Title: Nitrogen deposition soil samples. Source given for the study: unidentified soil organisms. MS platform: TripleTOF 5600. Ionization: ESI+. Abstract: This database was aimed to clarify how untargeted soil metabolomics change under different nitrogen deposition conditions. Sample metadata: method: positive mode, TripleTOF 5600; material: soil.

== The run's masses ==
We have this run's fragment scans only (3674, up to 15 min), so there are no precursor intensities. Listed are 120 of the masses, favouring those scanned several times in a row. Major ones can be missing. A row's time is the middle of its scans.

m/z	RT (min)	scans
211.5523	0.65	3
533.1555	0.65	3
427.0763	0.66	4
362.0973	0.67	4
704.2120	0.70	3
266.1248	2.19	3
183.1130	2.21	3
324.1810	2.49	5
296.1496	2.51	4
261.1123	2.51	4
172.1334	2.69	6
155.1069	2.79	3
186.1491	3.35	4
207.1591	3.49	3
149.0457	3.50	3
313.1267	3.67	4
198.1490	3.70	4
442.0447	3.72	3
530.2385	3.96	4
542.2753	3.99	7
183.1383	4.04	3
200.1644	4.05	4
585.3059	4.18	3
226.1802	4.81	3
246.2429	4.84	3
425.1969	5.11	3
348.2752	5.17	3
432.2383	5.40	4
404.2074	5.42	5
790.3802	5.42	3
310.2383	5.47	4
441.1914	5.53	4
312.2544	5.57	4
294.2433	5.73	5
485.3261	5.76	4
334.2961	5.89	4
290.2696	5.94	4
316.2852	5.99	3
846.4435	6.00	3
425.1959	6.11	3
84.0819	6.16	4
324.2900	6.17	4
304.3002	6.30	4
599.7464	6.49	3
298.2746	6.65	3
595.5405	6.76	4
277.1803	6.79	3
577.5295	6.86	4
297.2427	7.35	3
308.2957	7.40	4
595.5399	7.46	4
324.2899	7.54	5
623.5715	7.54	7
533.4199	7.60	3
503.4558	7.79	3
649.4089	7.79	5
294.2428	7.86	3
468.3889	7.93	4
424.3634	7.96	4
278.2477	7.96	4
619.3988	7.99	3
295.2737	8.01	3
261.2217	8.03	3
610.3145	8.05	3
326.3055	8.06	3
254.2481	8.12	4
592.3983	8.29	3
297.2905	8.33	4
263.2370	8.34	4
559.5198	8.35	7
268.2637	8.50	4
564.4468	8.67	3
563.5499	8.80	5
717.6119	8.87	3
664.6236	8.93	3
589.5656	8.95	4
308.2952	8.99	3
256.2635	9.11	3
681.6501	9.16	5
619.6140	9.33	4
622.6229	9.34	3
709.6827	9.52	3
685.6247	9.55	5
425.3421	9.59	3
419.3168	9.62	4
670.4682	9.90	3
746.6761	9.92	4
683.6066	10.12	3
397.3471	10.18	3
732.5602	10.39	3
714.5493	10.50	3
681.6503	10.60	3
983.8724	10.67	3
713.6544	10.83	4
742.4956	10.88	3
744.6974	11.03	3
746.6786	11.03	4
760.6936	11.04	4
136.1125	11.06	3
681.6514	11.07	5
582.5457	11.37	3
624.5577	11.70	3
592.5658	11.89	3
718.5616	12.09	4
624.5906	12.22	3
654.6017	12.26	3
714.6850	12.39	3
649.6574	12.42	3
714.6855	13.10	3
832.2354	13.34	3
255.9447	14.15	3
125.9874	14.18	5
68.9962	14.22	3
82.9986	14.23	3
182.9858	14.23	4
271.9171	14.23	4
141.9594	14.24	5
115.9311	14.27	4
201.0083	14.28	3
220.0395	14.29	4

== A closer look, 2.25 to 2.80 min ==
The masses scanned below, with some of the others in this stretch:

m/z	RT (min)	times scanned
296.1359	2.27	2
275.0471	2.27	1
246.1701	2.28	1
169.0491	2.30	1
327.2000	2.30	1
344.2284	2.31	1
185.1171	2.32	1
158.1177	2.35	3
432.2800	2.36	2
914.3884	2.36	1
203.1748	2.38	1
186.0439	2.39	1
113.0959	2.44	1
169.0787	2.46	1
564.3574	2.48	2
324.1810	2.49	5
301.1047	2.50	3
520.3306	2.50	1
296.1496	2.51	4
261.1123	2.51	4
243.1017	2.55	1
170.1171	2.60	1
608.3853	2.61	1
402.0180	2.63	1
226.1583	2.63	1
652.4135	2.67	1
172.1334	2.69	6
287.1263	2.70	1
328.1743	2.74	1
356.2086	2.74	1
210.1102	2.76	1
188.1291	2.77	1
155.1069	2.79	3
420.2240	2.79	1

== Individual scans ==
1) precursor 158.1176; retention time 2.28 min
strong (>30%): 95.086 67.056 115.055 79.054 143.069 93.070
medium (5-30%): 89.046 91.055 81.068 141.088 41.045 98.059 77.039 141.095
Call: Likely formula C8H15NO2 ([M+H]+, ion C8H16NO2+).
Peak assignments:
- 67.056: C5H7+ loss of C3H9NO2
- 77.039: C6H5+
- 79.054: C6H7+
- 91.055: C7H7+
- 93.070: C7H9+
- 95.086: C7H11+ loss of CH5NO2
- 98.059: C5H8NO+ loss of C3H8O

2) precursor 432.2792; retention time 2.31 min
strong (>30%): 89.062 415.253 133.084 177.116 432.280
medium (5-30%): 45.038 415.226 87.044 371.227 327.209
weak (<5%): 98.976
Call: Precursor loses NH3 to 415.253. Low-mass fragments fit 87.044 C4H7O2+. No confident formula. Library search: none.

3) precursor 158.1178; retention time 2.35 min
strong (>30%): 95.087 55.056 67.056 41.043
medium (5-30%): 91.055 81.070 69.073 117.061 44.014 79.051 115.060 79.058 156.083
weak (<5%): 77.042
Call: Likely formula C8H15NO2 ([M+H]+, ion C8H16NO2+). Likely class: Oxanes.
Peak assignments:
- 44.014: CH2NO+ loss of C7H14O
- 67.056: C5H7+ loss of C3H9NO2
- 81.070: C6H9+ loss of C2H7NO2
- 91.055: C7H7+
- 95.087: C7H11+ loss of CH5NO2

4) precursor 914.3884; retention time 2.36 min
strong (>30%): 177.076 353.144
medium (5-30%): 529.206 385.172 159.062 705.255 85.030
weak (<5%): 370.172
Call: Ion formula probably C39H64NO23+.
Peak assignments:
- 85.030: C4H5O2+
- 177.076: C7H13O5+
- 353.144: C14H25O10+
- 385.172: C15H29O11+

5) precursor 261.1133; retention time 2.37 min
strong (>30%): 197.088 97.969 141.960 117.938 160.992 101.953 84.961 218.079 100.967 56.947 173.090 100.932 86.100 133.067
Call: Ion formula probably C15H17O4+. Much of the strong signal is not assigned to this ion.

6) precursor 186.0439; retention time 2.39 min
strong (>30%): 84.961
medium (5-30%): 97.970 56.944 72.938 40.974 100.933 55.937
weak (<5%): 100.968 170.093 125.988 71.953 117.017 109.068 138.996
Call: Reads as inorganic or metal-containing ion.

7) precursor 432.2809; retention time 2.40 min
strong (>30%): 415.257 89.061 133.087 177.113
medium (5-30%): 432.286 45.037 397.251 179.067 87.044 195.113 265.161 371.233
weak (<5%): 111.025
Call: Likely Nonaethylene glycol, OCCOCCOCCOCCOCCOCCOCCOCCOCCO (C18H38O10, [M+NH4]+). Likely class: Organooxygen compounds.
Peak assignments:
- 87.044: C4H7O2+
- 89.061: C4H9O2+ (piece *CCOCCO)
- 133.087: C6H13O3+ (piece *CCOCCOCCO)
- 177.113: C8H17O4+ (piece *CCOCCOCCOCCO)
- 415.257: C18H39O10+ loss of NH3
- 432.286: C18H42NO10+ (precursor)
Chance of each structure for C18H38O10 [M+NH4]+:
- Nonaethylene glycol, OCCOCCOCCOCCOCCOCCOCCOCCOCCO, p=0.84
- none of these, p=0.16

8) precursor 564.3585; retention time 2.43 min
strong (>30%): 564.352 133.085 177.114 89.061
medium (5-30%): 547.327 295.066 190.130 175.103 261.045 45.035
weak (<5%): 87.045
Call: Low-mass fragments fit 89.061 C4H9O2+, 45.035 C2H5O+. Possible markers: 89.061 (polyethylene glycol unit). No confident formula. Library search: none.

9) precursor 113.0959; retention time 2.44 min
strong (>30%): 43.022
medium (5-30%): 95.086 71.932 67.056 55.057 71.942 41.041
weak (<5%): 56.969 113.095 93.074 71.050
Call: Likely formula C7H12O ([M+H]+, ion C7H13O+). Much of the strong signal is not assigned to this ion.

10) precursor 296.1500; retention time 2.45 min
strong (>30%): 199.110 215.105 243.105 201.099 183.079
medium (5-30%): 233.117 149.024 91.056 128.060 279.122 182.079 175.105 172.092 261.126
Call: Ion formula C15H22NO5+; adduct and structure open.

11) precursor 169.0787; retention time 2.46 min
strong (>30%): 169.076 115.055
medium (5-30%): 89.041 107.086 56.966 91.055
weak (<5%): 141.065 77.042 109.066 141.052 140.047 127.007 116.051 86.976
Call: Low-mass fragments fit 107.086 C8H11+, 91.055 C7H7+. No confident formula. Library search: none.

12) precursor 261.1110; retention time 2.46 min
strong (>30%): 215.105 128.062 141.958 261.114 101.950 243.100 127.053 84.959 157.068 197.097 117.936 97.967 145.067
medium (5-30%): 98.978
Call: Ion formula probably C15H17O4+.

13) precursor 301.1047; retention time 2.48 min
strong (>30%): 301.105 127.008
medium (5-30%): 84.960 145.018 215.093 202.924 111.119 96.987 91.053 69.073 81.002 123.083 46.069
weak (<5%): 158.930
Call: Ion formula C15H18NaO5+; adduct and structure open. This ion alone may not settle the call.

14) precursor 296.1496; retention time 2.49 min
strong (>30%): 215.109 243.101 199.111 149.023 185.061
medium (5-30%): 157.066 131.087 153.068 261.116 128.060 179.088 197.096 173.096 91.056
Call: Likely formula C15H18O5 ([M+NH4]+, ion C15H22NO5+).
Peak assignments:
- 91.056: C7H7+
- 131.087: C10H11+ loss of C5H11NO5
- 149.023: C8H5O3+ loss of C7H17NO2
- 157.066: C11H9O+
- 173.096: C12H13O+ loss of C3H9NO4
- 185.061: C12H9O2+
- 197.096: C14H13O+
- 199.111: C14H15O+
- 215.109: C14H15O2+
- 243.101: C15H15O3+ loss of 2 H2O + NH3

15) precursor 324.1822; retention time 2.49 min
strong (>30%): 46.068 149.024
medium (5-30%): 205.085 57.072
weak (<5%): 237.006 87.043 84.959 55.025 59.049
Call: Ion formula probably C17H26NO5+. This spectrum alone may not be enough to confirm it. Much of the strong signal is not assigned to this ion.

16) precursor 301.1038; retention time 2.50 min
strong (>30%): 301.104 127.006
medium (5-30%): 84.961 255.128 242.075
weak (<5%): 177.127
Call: Elutes with scan 14, and the two masses fit one molecule, C15H18O5, as [M+NH4]+ there and [M+Na]+ here. That would make the ion C15H18NaO5+.

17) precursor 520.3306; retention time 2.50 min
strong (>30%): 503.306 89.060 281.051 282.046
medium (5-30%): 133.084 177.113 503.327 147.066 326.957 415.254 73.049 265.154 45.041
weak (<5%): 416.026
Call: Tentatively undecaethylene glycol, OCCOCCOCCOCCOCCOCCOCCOCCOCCOCCOCCO (C22H46O12, [M+NH4]+). Likely class: Organooxygen compounds.
Peak assignments:
- 89.060: C4H9O2+
- 147.066: C6H11O4+
- 177.113: C8H17O4+
- 415.254: C18H39O10+ loss of C4H11NO2
- 503.306: C22H47O12+ loss of NH3
Chance of each structure for C22H46O12 [M+NH4]+:
- undecaethylene glycol, OCCOCCOCCOCCOCCOCCOCCOCCOCCOCCOCCO, p=0.64
- none of these, p=0.36

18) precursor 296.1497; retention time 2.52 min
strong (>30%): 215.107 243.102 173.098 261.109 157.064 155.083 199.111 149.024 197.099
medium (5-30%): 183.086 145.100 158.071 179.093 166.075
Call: Likely formula C15H18O5 ([M+NH4]+, ion C15H22NO5+).
Peak assignments:
- 145.100: C11H13+ loss of C4H9NO5
- 149.024: C8H5O3+ loss of C7H17NO2
- 157.064: C11H9O+
- 173.098: C12H13O+ loss of C3H9NO4
- 179.093: C7H15O5+ loss of C8H7N
- 199.111: C14H15O+
- 215.107: C14H15O2+
- 243.102: C15H15O3+ loss of 2 H2O + NH3

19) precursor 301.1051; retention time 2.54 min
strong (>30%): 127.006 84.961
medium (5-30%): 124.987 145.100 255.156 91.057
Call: Elutes with scan 14, and together they fit one molecule, C15H18O5, as [M+NH4]+ there and [M+Na]+ here. The ion is then C15H18NaO5+.

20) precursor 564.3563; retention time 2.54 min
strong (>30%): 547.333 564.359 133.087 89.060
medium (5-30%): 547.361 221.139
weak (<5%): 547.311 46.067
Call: Tentatively dodecaethylene glycol, OCCOCCOCCOCCOCCOCCOCCOCCOCCOCCOCCOCCO (C24H50O13, [M+NH4]+). Likely class: Organooxygen compounds.
Peak assignments:
- 89.060: C4H9O2+
- 133.087: C6H13O3+
- 221.139: C10H21O5+
- 547.333: C24H51O13+ loss of NH3
- 564.359: C24H54NO13+ (precursor)
Chance of each structure for C24H50O13 [M+NH4]+:
- dodecaethylene glycol, OCCOCCOCCOCCOCCOCCOCCOCCOCCOCCOCCOCCO, p=0.62
- none of these, p=0.38

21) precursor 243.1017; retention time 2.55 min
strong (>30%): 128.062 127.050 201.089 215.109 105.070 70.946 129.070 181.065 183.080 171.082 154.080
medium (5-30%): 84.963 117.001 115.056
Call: Comes out with scan 14, and the two masses fit one molecule, C15H18O5, as [M+NH4]+ there and [M+H-2H2O]+ here. The ion is then C15H15O3+.

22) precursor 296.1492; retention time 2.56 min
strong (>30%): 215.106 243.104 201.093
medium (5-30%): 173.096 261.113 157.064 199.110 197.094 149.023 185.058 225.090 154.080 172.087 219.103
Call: Likely formula C15H18O5 ([M+NH4]+, ion C15H22NO5+).
Peak assignments:
- 149.023: C8H5O3+ loss of C7H17NO2
- 157.064: C11H9O+
- 173.096: C12H13O+ loss of C3H9NO4
- 201.093: C13H13O2+
- 215.106: C14H15O2+
- 219.103: C13H15O3+ loss of C2H7NO2
- 225.090: C15H13O2+
- 243.104: C15H15O3+ loss of 2 H2O + NH3
- 261.113: C15H17O4+ loss of H2O + NH3

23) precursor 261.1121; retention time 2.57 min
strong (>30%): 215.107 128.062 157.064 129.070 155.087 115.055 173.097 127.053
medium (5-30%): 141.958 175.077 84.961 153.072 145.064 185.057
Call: Elutes with scan 14, and together they fit one molecule, C15H18O5, as [M+NH4]+ there and [M+H-H2O]+ here. So this ion is probably C15H17O4+.
Peak assignments:
- 115.055: C9H7+ loss of C6H10O4
- 129.070: C10H9+ loss of C5H8O4
- 145.064: C10H9O+ loss of C5H8O3
- 153.072: C12H9+ loss of C3H8O4
- 155.087: C12H11+ loss of C3H6O4
- 157.064: C11H9O+ loss of C4H8O3
- 173.097: C12H13O+ loss of C3H4O3
- 175.077: C11H11O2+ loss of C4H6O2
- 215.107: C14H15O2+ loss of CH2O2

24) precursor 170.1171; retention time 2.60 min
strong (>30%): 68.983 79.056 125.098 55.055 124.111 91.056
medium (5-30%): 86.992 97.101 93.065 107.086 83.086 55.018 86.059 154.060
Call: Likely formula C9H15NO2 ([M+H]+, ion C9H16NO2+).
Peak assignments:
- 55.018: C3H3O+ loss of C6H13NO
- 55.055: C4H7+ loss of C5H9NO2
- 79.056: C6H7+ loss of C3H9NO2
- 83.086: C6H11+ loss of C3H5NO2
- 91.056: C7H7+
- 97.101: C7H13+ loss of C2H3NO2
- 107.086: C8H11+ loss of CH5NO2
- 125.098: C8H13O+ loss of CH3NO

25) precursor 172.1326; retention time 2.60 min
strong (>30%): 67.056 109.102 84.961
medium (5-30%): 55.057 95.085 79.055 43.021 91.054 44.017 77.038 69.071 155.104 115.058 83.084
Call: Ion formula C9H18NO2+; adduct and structure open.
Peak assignments:
- 67.056: C5H7+ loss of C4H11NO2
- 69.071: C5H9+ loss of C4H9NO2
- 77.038: C6H5+
- 79.055: C6H7+
- 91.054: C7H7+
- 95.085: C7H11+ loss of C2H7NO2
- 109.102: C8H13+ loss of CH5NO2

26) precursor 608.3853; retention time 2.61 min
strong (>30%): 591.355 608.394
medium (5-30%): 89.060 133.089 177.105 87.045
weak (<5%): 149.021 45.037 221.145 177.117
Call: Precursor loses NH3 to 591.355. Low-mass fragments fit 89.060 C4H9O2+, 87.045 C4H7O2+. Possible markers: 89.060 (polyethylene glycol unit). No confident formula. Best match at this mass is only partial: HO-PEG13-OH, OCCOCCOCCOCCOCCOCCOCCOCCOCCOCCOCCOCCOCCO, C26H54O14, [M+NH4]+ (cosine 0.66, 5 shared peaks).

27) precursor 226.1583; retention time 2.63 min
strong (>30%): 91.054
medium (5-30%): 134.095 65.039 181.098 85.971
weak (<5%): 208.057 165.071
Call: Ranked ion formulas (unconfirmed): C16H20N+, score 0.40. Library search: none.

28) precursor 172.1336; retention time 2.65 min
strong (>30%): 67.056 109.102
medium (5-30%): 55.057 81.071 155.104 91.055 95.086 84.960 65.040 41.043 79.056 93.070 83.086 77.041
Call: Ion formula C9H18NO2+; adduct and structure open.
Peak assignments:
- 67.056: C5H7+ loss of C4H11NO2
- 81.071: C6H9+ loss of C3H9NO2
- 83.086: C6H11+ loss of C3H7NO2
- 91.055: C7H7+
- 93.070: C7H9+
- 95.086: C7H11+ loss of C2H7NO2
- 109.102: C8H13+ loss of CH5NO2

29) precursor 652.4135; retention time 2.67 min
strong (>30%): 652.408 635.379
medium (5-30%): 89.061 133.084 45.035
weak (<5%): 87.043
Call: Ion formula probably C28H62NO15+.

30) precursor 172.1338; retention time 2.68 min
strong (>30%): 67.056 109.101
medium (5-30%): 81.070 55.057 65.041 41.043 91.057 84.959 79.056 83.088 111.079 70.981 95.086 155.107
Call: Ion formula C9H18NO2+; adduct and structure open. This scan alone may not settle the call. Much of the strong signal is not assigned to this ion.

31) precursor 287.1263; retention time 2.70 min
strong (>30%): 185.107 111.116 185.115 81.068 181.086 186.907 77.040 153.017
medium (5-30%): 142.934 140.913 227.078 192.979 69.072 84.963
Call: Ion formula probably C15H20NaO4+. This ion alone may not settle the call.

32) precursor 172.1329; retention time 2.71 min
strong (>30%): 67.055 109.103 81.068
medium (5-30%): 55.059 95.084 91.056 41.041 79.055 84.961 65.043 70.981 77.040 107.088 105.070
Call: Ion formula C9H18NO2+; adduct and structure open. This scan alone may not settle the call.
Peak assignments:
- 67.055: C5H7+ loss of C4H11NO2
- 77.040: C6H5+
- 79.055: C6H7+
- 95.084: C7H11+ loss of C2H7NO2
- 105.070: C8H9+
- 109.103: C8H13+ loss of CH5NO2

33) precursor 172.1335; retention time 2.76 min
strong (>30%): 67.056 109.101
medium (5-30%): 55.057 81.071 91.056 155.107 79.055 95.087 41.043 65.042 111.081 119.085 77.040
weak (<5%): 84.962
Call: Ion formula C9H18NO2+; adduct and structure open. Much of the strong signal is not assigned to this ion.

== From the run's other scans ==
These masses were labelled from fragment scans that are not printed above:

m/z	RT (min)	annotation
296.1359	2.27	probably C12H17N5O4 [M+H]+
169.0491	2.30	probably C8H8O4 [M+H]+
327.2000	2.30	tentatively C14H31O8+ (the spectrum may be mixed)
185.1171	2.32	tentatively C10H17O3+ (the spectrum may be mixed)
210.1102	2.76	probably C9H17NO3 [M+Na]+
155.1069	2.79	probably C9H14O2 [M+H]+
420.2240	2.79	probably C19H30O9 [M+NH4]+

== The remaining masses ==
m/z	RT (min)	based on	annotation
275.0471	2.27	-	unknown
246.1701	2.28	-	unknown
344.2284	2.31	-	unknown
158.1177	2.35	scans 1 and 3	probably C8H15NO2 [M+H]+
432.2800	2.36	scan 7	likely Nonaethylene glycol, C18H38O10 [M+NH4]+, usually a lab contaminant
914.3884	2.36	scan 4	tentatively C39H64NO23+
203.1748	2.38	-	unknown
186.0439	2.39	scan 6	probably an inorganic or metal-containing ion
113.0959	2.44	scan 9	probably C7H12O [M+H]+ (the spectrum may be mixed)
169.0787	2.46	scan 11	unknown
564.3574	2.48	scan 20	tentatively dodecaethylene glycol, C24H50O13 [M+NH4]+, usually a lab contaminant
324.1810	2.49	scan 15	tentatively C17H26NO5+ (the spectrum may be mixed)
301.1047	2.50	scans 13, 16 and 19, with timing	probably [M+Na]+ of the molecule that gives 296.1496 (C15H18O5)
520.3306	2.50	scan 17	tentatively undecaethylene glycol, C22H46O12 [M+NH4]+, usually a lab contaminant
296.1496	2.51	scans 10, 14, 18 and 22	probably C15H18O5 [M+NH4]+
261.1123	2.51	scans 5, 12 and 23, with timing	probably [M+H-H2O]+ of the molecule that gives 296.1496 (C15H18O5)
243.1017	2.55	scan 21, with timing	probably [M+H-2H2O]+ of the molecule that gives 296.1496 (C15H18O5)
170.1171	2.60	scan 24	probably C9H15NO2 [M+H]+
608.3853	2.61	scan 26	unknown
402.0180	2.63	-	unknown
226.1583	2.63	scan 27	unknown
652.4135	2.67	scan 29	tentatively C28H62NO15+
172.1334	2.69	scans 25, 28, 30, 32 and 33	C9H18NO2+
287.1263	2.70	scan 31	tentatively C15H20NaO4+
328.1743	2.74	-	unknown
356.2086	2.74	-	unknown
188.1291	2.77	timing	probably [M+H]+ of the molecule that gives 210.1102 (C9H17NO3)

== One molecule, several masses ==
- At 2.51 min, 4 masses probably come from one molecule, C15H18O5: 296.1496 [M+NH4]+, 301.1047 [M+Na]+, 261.1123 [M+H-H2O]+ and 243.1017 [M+H-2H2O]+.
- At 2.76 min, 2 masses probably come from one molecule, C9H17NO3: 210.1102 [M+Na]+ and 188.1291 [M+H]+.